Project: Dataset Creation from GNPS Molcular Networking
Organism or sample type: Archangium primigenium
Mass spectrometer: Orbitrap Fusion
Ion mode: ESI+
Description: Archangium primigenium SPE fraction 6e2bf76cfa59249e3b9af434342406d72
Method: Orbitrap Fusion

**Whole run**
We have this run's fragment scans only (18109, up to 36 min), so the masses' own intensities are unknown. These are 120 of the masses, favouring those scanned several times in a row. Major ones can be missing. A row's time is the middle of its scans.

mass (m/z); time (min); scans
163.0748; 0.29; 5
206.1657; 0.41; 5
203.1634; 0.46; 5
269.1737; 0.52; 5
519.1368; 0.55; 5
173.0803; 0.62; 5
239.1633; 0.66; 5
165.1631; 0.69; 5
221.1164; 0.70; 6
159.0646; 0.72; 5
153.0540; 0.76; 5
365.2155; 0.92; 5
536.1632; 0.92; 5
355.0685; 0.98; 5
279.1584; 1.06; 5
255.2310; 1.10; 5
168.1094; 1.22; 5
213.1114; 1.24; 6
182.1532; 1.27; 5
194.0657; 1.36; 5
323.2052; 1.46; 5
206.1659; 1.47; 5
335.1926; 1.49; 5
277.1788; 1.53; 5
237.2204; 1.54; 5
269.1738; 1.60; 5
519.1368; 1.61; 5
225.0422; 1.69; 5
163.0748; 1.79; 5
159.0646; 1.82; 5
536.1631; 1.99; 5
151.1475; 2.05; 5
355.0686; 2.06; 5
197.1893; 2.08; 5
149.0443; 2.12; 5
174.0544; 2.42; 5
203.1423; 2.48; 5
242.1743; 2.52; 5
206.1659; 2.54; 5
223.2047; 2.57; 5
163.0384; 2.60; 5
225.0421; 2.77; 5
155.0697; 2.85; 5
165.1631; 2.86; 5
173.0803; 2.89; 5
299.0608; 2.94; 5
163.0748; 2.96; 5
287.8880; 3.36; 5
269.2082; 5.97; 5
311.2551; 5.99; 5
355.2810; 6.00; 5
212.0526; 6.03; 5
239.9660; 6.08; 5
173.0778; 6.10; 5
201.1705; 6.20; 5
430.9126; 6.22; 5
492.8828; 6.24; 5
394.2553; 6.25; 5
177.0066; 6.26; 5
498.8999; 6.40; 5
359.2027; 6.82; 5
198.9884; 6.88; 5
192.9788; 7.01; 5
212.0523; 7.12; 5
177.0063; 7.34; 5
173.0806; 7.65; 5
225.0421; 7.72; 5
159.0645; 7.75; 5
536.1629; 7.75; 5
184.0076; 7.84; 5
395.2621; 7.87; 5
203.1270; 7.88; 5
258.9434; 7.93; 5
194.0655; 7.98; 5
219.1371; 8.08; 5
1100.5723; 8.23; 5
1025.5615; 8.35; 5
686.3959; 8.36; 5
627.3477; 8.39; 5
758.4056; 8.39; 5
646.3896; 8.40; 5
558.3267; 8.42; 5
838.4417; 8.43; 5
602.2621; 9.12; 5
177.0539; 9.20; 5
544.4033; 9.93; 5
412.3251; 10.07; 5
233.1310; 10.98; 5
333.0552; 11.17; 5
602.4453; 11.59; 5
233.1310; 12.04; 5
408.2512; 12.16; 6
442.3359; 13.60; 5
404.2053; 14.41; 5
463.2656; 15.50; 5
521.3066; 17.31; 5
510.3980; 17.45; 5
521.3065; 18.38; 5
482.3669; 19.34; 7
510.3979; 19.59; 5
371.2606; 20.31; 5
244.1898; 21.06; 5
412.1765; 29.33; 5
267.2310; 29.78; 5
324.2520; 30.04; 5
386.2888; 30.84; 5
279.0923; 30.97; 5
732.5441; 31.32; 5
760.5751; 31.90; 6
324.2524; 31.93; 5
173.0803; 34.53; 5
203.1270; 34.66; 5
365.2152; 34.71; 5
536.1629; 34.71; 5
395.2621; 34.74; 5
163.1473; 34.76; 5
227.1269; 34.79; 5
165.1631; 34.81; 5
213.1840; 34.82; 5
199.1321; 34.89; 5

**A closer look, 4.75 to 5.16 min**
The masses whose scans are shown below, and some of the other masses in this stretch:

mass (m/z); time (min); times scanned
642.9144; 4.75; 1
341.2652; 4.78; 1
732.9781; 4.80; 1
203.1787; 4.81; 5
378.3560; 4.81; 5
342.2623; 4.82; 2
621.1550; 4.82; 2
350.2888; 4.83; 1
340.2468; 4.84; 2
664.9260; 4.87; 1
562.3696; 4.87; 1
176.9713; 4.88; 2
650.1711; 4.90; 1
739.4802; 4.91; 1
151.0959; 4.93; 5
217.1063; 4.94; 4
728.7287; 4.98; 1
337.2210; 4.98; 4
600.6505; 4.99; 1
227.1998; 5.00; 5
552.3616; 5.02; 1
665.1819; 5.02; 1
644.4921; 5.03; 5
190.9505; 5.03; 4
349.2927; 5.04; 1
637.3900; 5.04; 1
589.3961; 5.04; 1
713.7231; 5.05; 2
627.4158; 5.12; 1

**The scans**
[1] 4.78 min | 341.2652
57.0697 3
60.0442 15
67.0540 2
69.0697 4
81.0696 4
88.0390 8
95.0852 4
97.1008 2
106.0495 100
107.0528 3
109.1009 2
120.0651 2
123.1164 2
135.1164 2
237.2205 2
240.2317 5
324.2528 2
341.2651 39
The ion is C18H38NaO4+. Another ion of the same compound would help confirm this. Some main peaks are unassigned, so the spectrum may be mixed.

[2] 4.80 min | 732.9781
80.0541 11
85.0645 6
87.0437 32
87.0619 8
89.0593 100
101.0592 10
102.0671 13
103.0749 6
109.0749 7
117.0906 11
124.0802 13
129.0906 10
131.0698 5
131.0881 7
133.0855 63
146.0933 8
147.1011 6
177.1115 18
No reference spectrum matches. No confident formula. Fragments with one fitting formula: 147.1011 C7H15O3+, 129.0906 C7H13O2+, 117.0906 C6H13O2+, 103.0749 C5H11O2+, 101.0592 C5H9O2+, 89.0593 C4H9O2+, 87.0437 C4H7O2+, 85.0645 C5H9O+.

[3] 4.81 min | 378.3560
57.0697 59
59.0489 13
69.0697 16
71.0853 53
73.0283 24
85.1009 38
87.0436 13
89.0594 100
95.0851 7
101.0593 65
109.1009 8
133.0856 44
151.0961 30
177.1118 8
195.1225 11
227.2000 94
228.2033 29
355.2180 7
[M+NH4]+ of C21H44O4; a weak lead is 2-[2-(2-pentadecoxyethoxy)ethoxy]ethanol, CCCCCCCCCCCCCCCOCCOCCOCCO or something close to it. Estimated probability 0.50.
Chance of each structure for C21H44O4 [M+NH4]+: 2-[2-(2-pentadecoxyethoxy)ethoxy]ethanol, CCCCCCCCCCCCCCCOCCOCCOCCO (34%) | something else (66%)
Peak formulas, by exact mass: 57.0697 C4H9+ | 59.0489 C3H7O+ | 69.0697 C5H9+ | 71.0853 C5H11+ | 73.0283 C3H5O2+ | 85.1009 C6H13+ | 87.0436 C4H7O2+ | 95.0851 C7H11+ | 101.0593 C5H9O2+ | 109.1009 C8H13+ | 151.0961 C6H15O4+

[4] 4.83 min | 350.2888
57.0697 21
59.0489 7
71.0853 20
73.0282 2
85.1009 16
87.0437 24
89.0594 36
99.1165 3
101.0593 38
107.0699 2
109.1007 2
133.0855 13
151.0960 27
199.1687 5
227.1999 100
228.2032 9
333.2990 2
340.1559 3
Ion C18H40NO5+, likely [M+NH4]+ of C18H36O5; structure open. Estimated probability 0.91.
Chance of each structure for C18H36O5 [M+NH4]+: 2-[2-(2-hydroxyethoxy)ethoxy]ethyl dodecanoate, CCCCCCCCCCCC(=O)OCCOCCOCCO (23%) | something else (77%)
Peak formulas, by exact mass: 57.0697 C4H9+ | 59.0489 C3H7O+ | 71.0853 C5H11+ | 85.1009 C6H13+ | 87.0437 C4H7O2+ | 101.0593 C5H9O2+ | 151.0960 C6H15O4+

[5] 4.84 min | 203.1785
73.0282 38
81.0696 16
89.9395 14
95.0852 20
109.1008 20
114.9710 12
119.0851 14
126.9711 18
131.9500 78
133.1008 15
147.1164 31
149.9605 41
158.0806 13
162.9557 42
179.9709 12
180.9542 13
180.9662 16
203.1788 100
The ion is C15H23+. Some main peaks are unassigned, so the spectrum may be mixed.

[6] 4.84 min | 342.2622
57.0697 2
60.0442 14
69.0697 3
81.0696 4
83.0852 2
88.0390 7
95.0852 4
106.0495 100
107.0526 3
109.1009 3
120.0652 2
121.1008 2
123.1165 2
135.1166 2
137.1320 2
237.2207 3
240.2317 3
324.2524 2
The ion is C19H36NO4+. Estimated probability 1.00.
Peak formulas, by exact mass: 60.0442 C2H6NO+ | 88.0390 C3H6NO2+ | 106.0495 C3H8NO3+

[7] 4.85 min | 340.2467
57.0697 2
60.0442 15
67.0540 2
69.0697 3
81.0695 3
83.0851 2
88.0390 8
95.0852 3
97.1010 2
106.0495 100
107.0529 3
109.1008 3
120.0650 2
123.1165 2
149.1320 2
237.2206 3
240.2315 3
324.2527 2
Ion C19H34NO4+, likely [M+H]+ of C19H33NO4; structure open. Estimated probability 0.79.
Peak formulas, by exact mass: 60.0442 C2H6NO+ | 88.0390 C3H6NO2+ | 106.0495 C3H8NO3+

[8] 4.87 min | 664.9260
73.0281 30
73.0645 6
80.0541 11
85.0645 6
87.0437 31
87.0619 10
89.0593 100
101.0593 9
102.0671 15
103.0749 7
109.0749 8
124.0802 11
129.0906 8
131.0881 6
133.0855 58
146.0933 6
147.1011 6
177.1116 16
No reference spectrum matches. No confident formula. Fragments with one fitting formula: 147.1011 C7H15O3+, 129.0906 C7H13O2+, 103.0749 C5H11O2+, 101.0593 C5H9O2+, 89.0593 C4H9O2+, 87.0437 C4H7O2+, 85.0645 C5H9O+, 73.0645 C4H9O+, 73.0281 C3H5O2+.

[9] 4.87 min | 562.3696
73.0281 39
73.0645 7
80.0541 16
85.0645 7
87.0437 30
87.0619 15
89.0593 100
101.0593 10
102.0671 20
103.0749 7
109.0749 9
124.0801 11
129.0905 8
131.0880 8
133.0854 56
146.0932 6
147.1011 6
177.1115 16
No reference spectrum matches. Tentative formulas, best first: C30H53NNaO7+, score 0.08. Fragments with one fitting formula: 147.1011 C7H15O3+, 129.0905 C7H13O2+, 103.0749 C5H11O2+, 101.0593 C5H9O2+, 89.0593 C4H9O2+, 87.0437 C4H7O2+, 85.0645 C5H9O+, 73.0645 C4H9O+, 73.0281 C3H5O2+.

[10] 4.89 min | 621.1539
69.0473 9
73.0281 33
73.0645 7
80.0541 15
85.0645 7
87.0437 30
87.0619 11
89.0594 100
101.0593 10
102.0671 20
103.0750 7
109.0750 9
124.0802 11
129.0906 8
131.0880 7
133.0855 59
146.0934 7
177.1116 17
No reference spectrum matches. Tentative formulas, best first: C27H29N2O15+, score 0.14. Fragments with one fitting formula: 129.0906 C7H13O2+, 103.0750 C5H11O2+, 101.0593 C5H9O2+, 89.0594 C4H9O2+, 87.0437 C4H7O2+, 85.0645 C5H9O+, 73.0645 C4H9O+, 73.0281 C3H5O2+.

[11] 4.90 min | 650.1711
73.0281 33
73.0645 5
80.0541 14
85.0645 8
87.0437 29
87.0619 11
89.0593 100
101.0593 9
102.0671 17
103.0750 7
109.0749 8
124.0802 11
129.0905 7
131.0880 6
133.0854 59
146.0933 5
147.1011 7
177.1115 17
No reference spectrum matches. Tentative formulas, best first: C29H32NO16+, score 0.24. Fragments with one fitting formula: 147.1011 C7H15O3+, 129.0905 C7H13O2+, 103.0750 C5H11O2+, 101.0593 C5H9O2+, 89.0593 C4H9O2+, 87.0437 C4H7O2+, 85.0645 C5H9O+, 73.0645 C4H9O+, 73.0281 C3H5O2+.

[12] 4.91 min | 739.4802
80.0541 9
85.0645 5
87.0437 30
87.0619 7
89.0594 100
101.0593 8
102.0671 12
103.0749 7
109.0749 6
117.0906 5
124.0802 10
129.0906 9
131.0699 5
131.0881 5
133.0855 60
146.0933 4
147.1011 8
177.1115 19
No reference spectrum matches. Tentative formulas, best first: C37H71O14+, score 0.23. Fragments with one fitting formula: 147.1011 C7H15O3+, 129.0906 C7H13O2+, 117.0906 C6H13O2+, 103.0749 C5H11O2+, 101.0593 C5H9O2+, 89.0594 C4H9O2+, 87.0437 C4H7O2+.

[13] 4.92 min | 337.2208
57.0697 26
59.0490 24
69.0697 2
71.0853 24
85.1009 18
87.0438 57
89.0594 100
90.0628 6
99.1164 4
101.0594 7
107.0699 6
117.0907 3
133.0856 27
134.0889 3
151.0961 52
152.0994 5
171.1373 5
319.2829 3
Ion C16H33O7+, likely [M+H]+ of C16H32O7; structure open. Estimated probability 0.88.
Peak formulas, by exact mass: 57.0697 C4H9+ | 59.0490 C3H7O+ | 71.0853 C5H11+ | 85.1009 C6H13+ | 87.0438 C4H7O2+ | 89.0594 C4H9O2+ | 101.0594 C5H9O2+ | 107.0699 C4H11O3+ | 151.0961 C6H15O4+ | 171.1373 C10H19O2+

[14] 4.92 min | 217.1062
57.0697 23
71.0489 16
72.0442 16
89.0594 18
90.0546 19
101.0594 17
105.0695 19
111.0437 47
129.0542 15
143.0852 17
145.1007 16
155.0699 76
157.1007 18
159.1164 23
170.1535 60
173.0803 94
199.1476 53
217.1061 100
[M+H]+ of C10H16O5; a weak lead is Lactone G (AA-DEG), O=C1CCCCC(=O)OCCOCCO1 or something close to it. Estimated probability 0.53.
Chance of each structure for C10H16O5 [M+H]+: Lactone G (AA-DEG), O=C1CCCCC(=O)OCCOCCO1 (25%) | something else (75%)
Peak formulas, by exact mass: 57.0697 C4H9+ | 71.0489 C4H7O+ | 89.0594 C4H9O2+ | 101.0594 C5H9O2+ | 105.0695 C8H9+ | 111.0437 C6H7O2+ | 129.0542 C6H9O3+ | 155.0699 C8H11O3+ | 173.0803 C8H13O4+ | 217.1061 C10H17O5+ precursor

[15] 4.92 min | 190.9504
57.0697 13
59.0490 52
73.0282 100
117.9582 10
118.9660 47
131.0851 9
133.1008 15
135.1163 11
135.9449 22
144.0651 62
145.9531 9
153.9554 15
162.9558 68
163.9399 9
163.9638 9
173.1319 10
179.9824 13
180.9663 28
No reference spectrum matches. No confident formula. Mass differences fit CO to 162.9558.

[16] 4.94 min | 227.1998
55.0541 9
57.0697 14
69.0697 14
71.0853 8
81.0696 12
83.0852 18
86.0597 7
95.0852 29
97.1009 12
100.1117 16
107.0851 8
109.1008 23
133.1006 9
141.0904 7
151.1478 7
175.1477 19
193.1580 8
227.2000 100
The ion is C14H27O2+. May be an in-source fragment. Estimated probability 1.00.
Peak formulas, by exact mass: 55.0541 C4H7+ | 57.0697 C4H9+ | 69.0697 C5H9+ | 71.0853 C5H11+ | 81.0696 C6H9+ | 83.0852 C6H11+ | 95.0852 C7H11+ | 97.1009 C7H13+ | 107.0851 C8H11+ | 109.1008 C8H13+ | 141.0904 C8H13O2+ | 151.1478 C11H19+ | 175.1477 C13H19+ | 193.1580 C13H21O+ | 227.2000 C14H27O2+ precursor

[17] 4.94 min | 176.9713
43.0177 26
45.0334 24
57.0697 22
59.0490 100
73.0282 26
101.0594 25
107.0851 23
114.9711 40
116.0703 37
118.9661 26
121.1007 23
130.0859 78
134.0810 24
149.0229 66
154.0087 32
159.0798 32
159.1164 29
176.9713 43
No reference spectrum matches. No confident formula.

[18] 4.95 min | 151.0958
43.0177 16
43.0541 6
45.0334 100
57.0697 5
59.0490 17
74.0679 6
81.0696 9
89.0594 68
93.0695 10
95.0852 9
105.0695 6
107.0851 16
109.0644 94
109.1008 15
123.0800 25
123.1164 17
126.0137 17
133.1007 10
Ion C6H15O4+, likely [M+H]+ of C6H14O4; structure open. Estimated probability 0.99.
Chance of each structure for C6H14O4 [M+H]+: Triethylene glycol, OCCOCCOCCO (15%) | something else (85%)
Peak formulas, by exact mass: 43.0177 C2H3O+ | 43.0541 C3H7+ | 45.0334 C2H5O+ | 57.0697 C4H9+ | 59.0490 C3H7O+ | 89.0594 C4H9O2+

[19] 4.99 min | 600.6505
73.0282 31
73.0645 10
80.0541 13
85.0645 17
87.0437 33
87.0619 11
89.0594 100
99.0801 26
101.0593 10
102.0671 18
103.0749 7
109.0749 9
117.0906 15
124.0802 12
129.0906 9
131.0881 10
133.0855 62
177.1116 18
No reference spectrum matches. No confident formula. Fragments with one fitting formula: 129.0906 C7H13O2+, 117.0906 C6H13O2+, 103.0749 C5H11O2+, 101.0593 C5H9O2+, 99.0801 C6H11O+, 89.0594 C4H9O2+, 87.0437 C4H7O2+, 85.0645 C5H9O+, 73.0645 C4H9O+, 73.0282 C3H5O2+.

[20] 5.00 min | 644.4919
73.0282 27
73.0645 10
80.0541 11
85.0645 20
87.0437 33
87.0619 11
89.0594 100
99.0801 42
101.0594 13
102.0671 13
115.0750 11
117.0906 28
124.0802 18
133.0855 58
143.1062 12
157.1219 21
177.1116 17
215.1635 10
Tentative composition C32H70NO11+. Estimated probability 0.71.
Peak formulas, by exact mass: 73.0282 C3H5O2+ | 73.0645 C4H9O+ | 85.0645 C5H9O+ | 87.0437 C4H7O2+ | 89.0594 C4H9O2+ | 99.0801 C6H11O+ | 101.0594 C5H9O2+ | 115.0750 C6H11O2+ | 117.0906 C6H13O2+ | 143.1062 C8H15O2+ | 157.1219 C9H17O2+ | 177.1116 C8H17O4+ | 215.1635 C12H23O3+

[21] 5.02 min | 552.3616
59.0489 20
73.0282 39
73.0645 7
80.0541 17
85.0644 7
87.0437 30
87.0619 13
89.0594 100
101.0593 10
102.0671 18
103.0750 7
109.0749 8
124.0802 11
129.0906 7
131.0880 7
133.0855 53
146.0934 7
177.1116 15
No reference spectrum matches. Tentative formulas, best first: C29H50N3O7+, score 0.11. Fragments with one fitting formula: 129.0906 C7H13O2+, 103.0750 C5H11O2+, 101.0593 C5H9O2+, 89.0594 C4H9O2+, 87.0437 C4H7O2+, 85.0644 C5H9O+, 73.0645 C4H9O+, 73.0282 C3H5O2+, 59.0489 C3H7O+.

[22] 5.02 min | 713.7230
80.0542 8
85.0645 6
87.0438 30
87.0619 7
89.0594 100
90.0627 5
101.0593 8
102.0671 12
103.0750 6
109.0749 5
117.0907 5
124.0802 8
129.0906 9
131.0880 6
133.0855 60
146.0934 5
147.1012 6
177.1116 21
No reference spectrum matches. No confident formula. Fragments with one fitting formula: 147.1012 C7H15O3+, 129.0906 C7H13O2+, 117.0907 C6H13O2+, 103.0750 C5H11O2+, 101.0593 C5H9O2+, 89.0594 C4H9O2+, 87.0438 C4H7O2+, 85.0645 C5H9O+.

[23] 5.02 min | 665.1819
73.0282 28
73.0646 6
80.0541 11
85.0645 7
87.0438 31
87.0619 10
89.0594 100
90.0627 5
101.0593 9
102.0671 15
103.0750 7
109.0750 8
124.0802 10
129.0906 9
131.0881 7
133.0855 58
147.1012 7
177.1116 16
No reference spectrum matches. Tentative formulas, best first: C32H34NaO14+, score 0.34. Fragments with one fitting formula: 147.1012 C7H15O3+, 129.0906 C7H13O2+, 103.0750 C5H11O2+, 101.0593 C5H9O2+, 89.0594 C4H9O2+, 87.0438 C4H7O2+, 85.0645 C5H9O+, 73.0646 C4H9O+, 73.0282 C3H5O2+.

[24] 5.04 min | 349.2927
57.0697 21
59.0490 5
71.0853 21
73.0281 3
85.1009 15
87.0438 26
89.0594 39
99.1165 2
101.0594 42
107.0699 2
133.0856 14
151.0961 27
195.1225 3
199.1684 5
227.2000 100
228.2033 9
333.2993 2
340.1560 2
Tentative composition C19H41O5+. Estimated probability 0.84. Class: Organooxygen compounds.
Peak formulas, by exact mass: 57.0697 C4H9+ | 59.0490 C3H7O+ | 71.0853 C5H11+ | 85.1009 C6H13+ | 87.0438 C4H7O2+ | 101.0594 C5H9O2+ | 151.0961 C6H15O4+

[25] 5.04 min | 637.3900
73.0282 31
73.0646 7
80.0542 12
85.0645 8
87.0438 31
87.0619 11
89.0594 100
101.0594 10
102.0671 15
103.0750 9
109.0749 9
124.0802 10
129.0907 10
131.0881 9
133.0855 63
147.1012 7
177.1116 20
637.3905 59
Tentative composition C33H58NaO10+. The call may need more than this one scan. Estimated probability 0.58.
Peak formulas, by exact mass: 73.0282 C3H5O2+ | 73.0646 C4H9O+ | 85.0645 C5H9O+ | 87.0438 C4H7O2+ | 89.0594 C4H9O2+ | 101.0594 C5H9O2+ | 103.0750 C5H11O2+ | 129.0907 C7H13O2+ | 147.1012 C7H15O3+ | 177.1116 C8H17O4+ | 637.3905 C33H58NaO10+ precursor

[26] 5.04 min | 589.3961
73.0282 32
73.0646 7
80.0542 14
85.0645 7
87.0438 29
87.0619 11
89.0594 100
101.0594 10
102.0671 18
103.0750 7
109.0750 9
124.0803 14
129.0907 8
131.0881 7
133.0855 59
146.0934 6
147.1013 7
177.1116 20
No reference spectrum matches. Tentative formulas, best first: C30H58N2O7P+, score 0.09. Fragments with one fitting formula: 147.1013 C7H15O3+, 129.0907 C7H13O2+, 103.0750 C5H11O2+, 101.0594 C5H9O2+, 89.0594 C4H9O2+, 87.0438 C4H7O2+, 85.0645 C5H9O+, 73.0646 C4H9O+, 73.0282 C3H5O2+.

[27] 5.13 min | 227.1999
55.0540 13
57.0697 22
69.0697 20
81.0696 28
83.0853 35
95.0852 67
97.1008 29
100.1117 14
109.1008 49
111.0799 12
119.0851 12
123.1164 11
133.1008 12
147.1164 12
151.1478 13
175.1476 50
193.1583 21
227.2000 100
The ion is C14H27O2+. May be an in-source fragment. Estimated probability 1.00.
Peak formulas, by exact mass: 55.0540 C4H7+ | 57.0697 C4H9+ | 69.0697 C5H9+ | 81.0696 C6H9+ | 83.0853 C6H11+ | 95.0852 C7H11+ | 97.1008 C7H13+ | 109.1008 C8H13+ | 111.0799 C7H11O+ | 119.0851 C9H11+ | 123.1164 C9H15+ | 147.1164 C11H15+ | 151.1478 C11H19+ | 175.1476 C13H19+ | 193.1583 C13H21O+ | 227.2000 C14H27O2+ precursor

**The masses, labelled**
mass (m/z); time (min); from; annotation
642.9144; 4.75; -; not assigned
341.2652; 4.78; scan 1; probably C18H38NaO4+ (the spectrum may be mixed)
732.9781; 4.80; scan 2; not assigned
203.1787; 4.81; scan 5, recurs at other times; probably C15H23+ (the spectrum may be mixed) (perhaps background, or a peak's tail)
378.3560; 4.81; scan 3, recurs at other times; tentatively 2-[2-(2-pentadecoxyethoxy)ethoxy]ethanol or an isomer, C21H44O4 [M+NH4]+, usually a lab contaminant (perhaps background, or a peak's tail)
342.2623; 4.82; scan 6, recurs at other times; C19H36NO4+ (perhaps background, or a peak's tail)
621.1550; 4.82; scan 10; not assigned
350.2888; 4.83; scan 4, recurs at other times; probably C18H36O5 [M+NH4]+ (perhaps background, or a peak's tail)
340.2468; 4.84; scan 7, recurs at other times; probably C19H33NO4 [M+H]+ (perhaps background, or a peak's tail)
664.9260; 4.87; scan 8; not assigned
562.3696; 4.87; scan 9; not assigned
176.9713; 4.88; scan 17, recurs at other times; not assigned (perhaps background, or a peak's tail)
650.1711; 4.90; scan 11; not assigned
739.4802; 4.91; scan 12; not assigned
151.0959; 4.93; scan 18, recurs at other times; probably C6H14O4 [M+H]+ (perhaps background, or a peak's tail)
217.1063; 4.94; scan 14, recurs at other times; tentatively Lactone G (AA-DEG) or an isomer, C10H16O5 [M+H]+, usually a lab contaminant (perhaps background, or a peak's tail)
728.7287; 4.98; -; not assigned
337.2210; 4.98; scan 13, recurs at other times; probably C16H32O7 [M+H]+ (perhaps background, or a peak's tail)
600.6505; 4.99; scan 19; not assigned
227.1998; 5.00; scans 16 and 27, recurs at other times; C14H27O2+ (perhaps background, or a peak's tail)
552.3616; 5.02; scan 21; not assigned
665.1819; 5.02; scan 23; not assigned
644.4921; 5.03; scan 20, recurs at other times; tentatively C32H70NO11+ (perhaps background, or a peak's tail)
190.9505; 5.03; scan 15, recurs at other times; not assigned (perhaps background, or a peak's tail)
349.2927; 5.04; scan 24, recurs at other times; tentatively C19H41O5+ (perhaps background, or a peak's tail)
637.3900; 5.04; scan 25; tentatively C33H58NaO10+
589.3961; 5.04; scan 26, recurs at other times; not assigned (perhaps background, or a peak's tail)
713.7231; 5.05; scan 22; not assigned
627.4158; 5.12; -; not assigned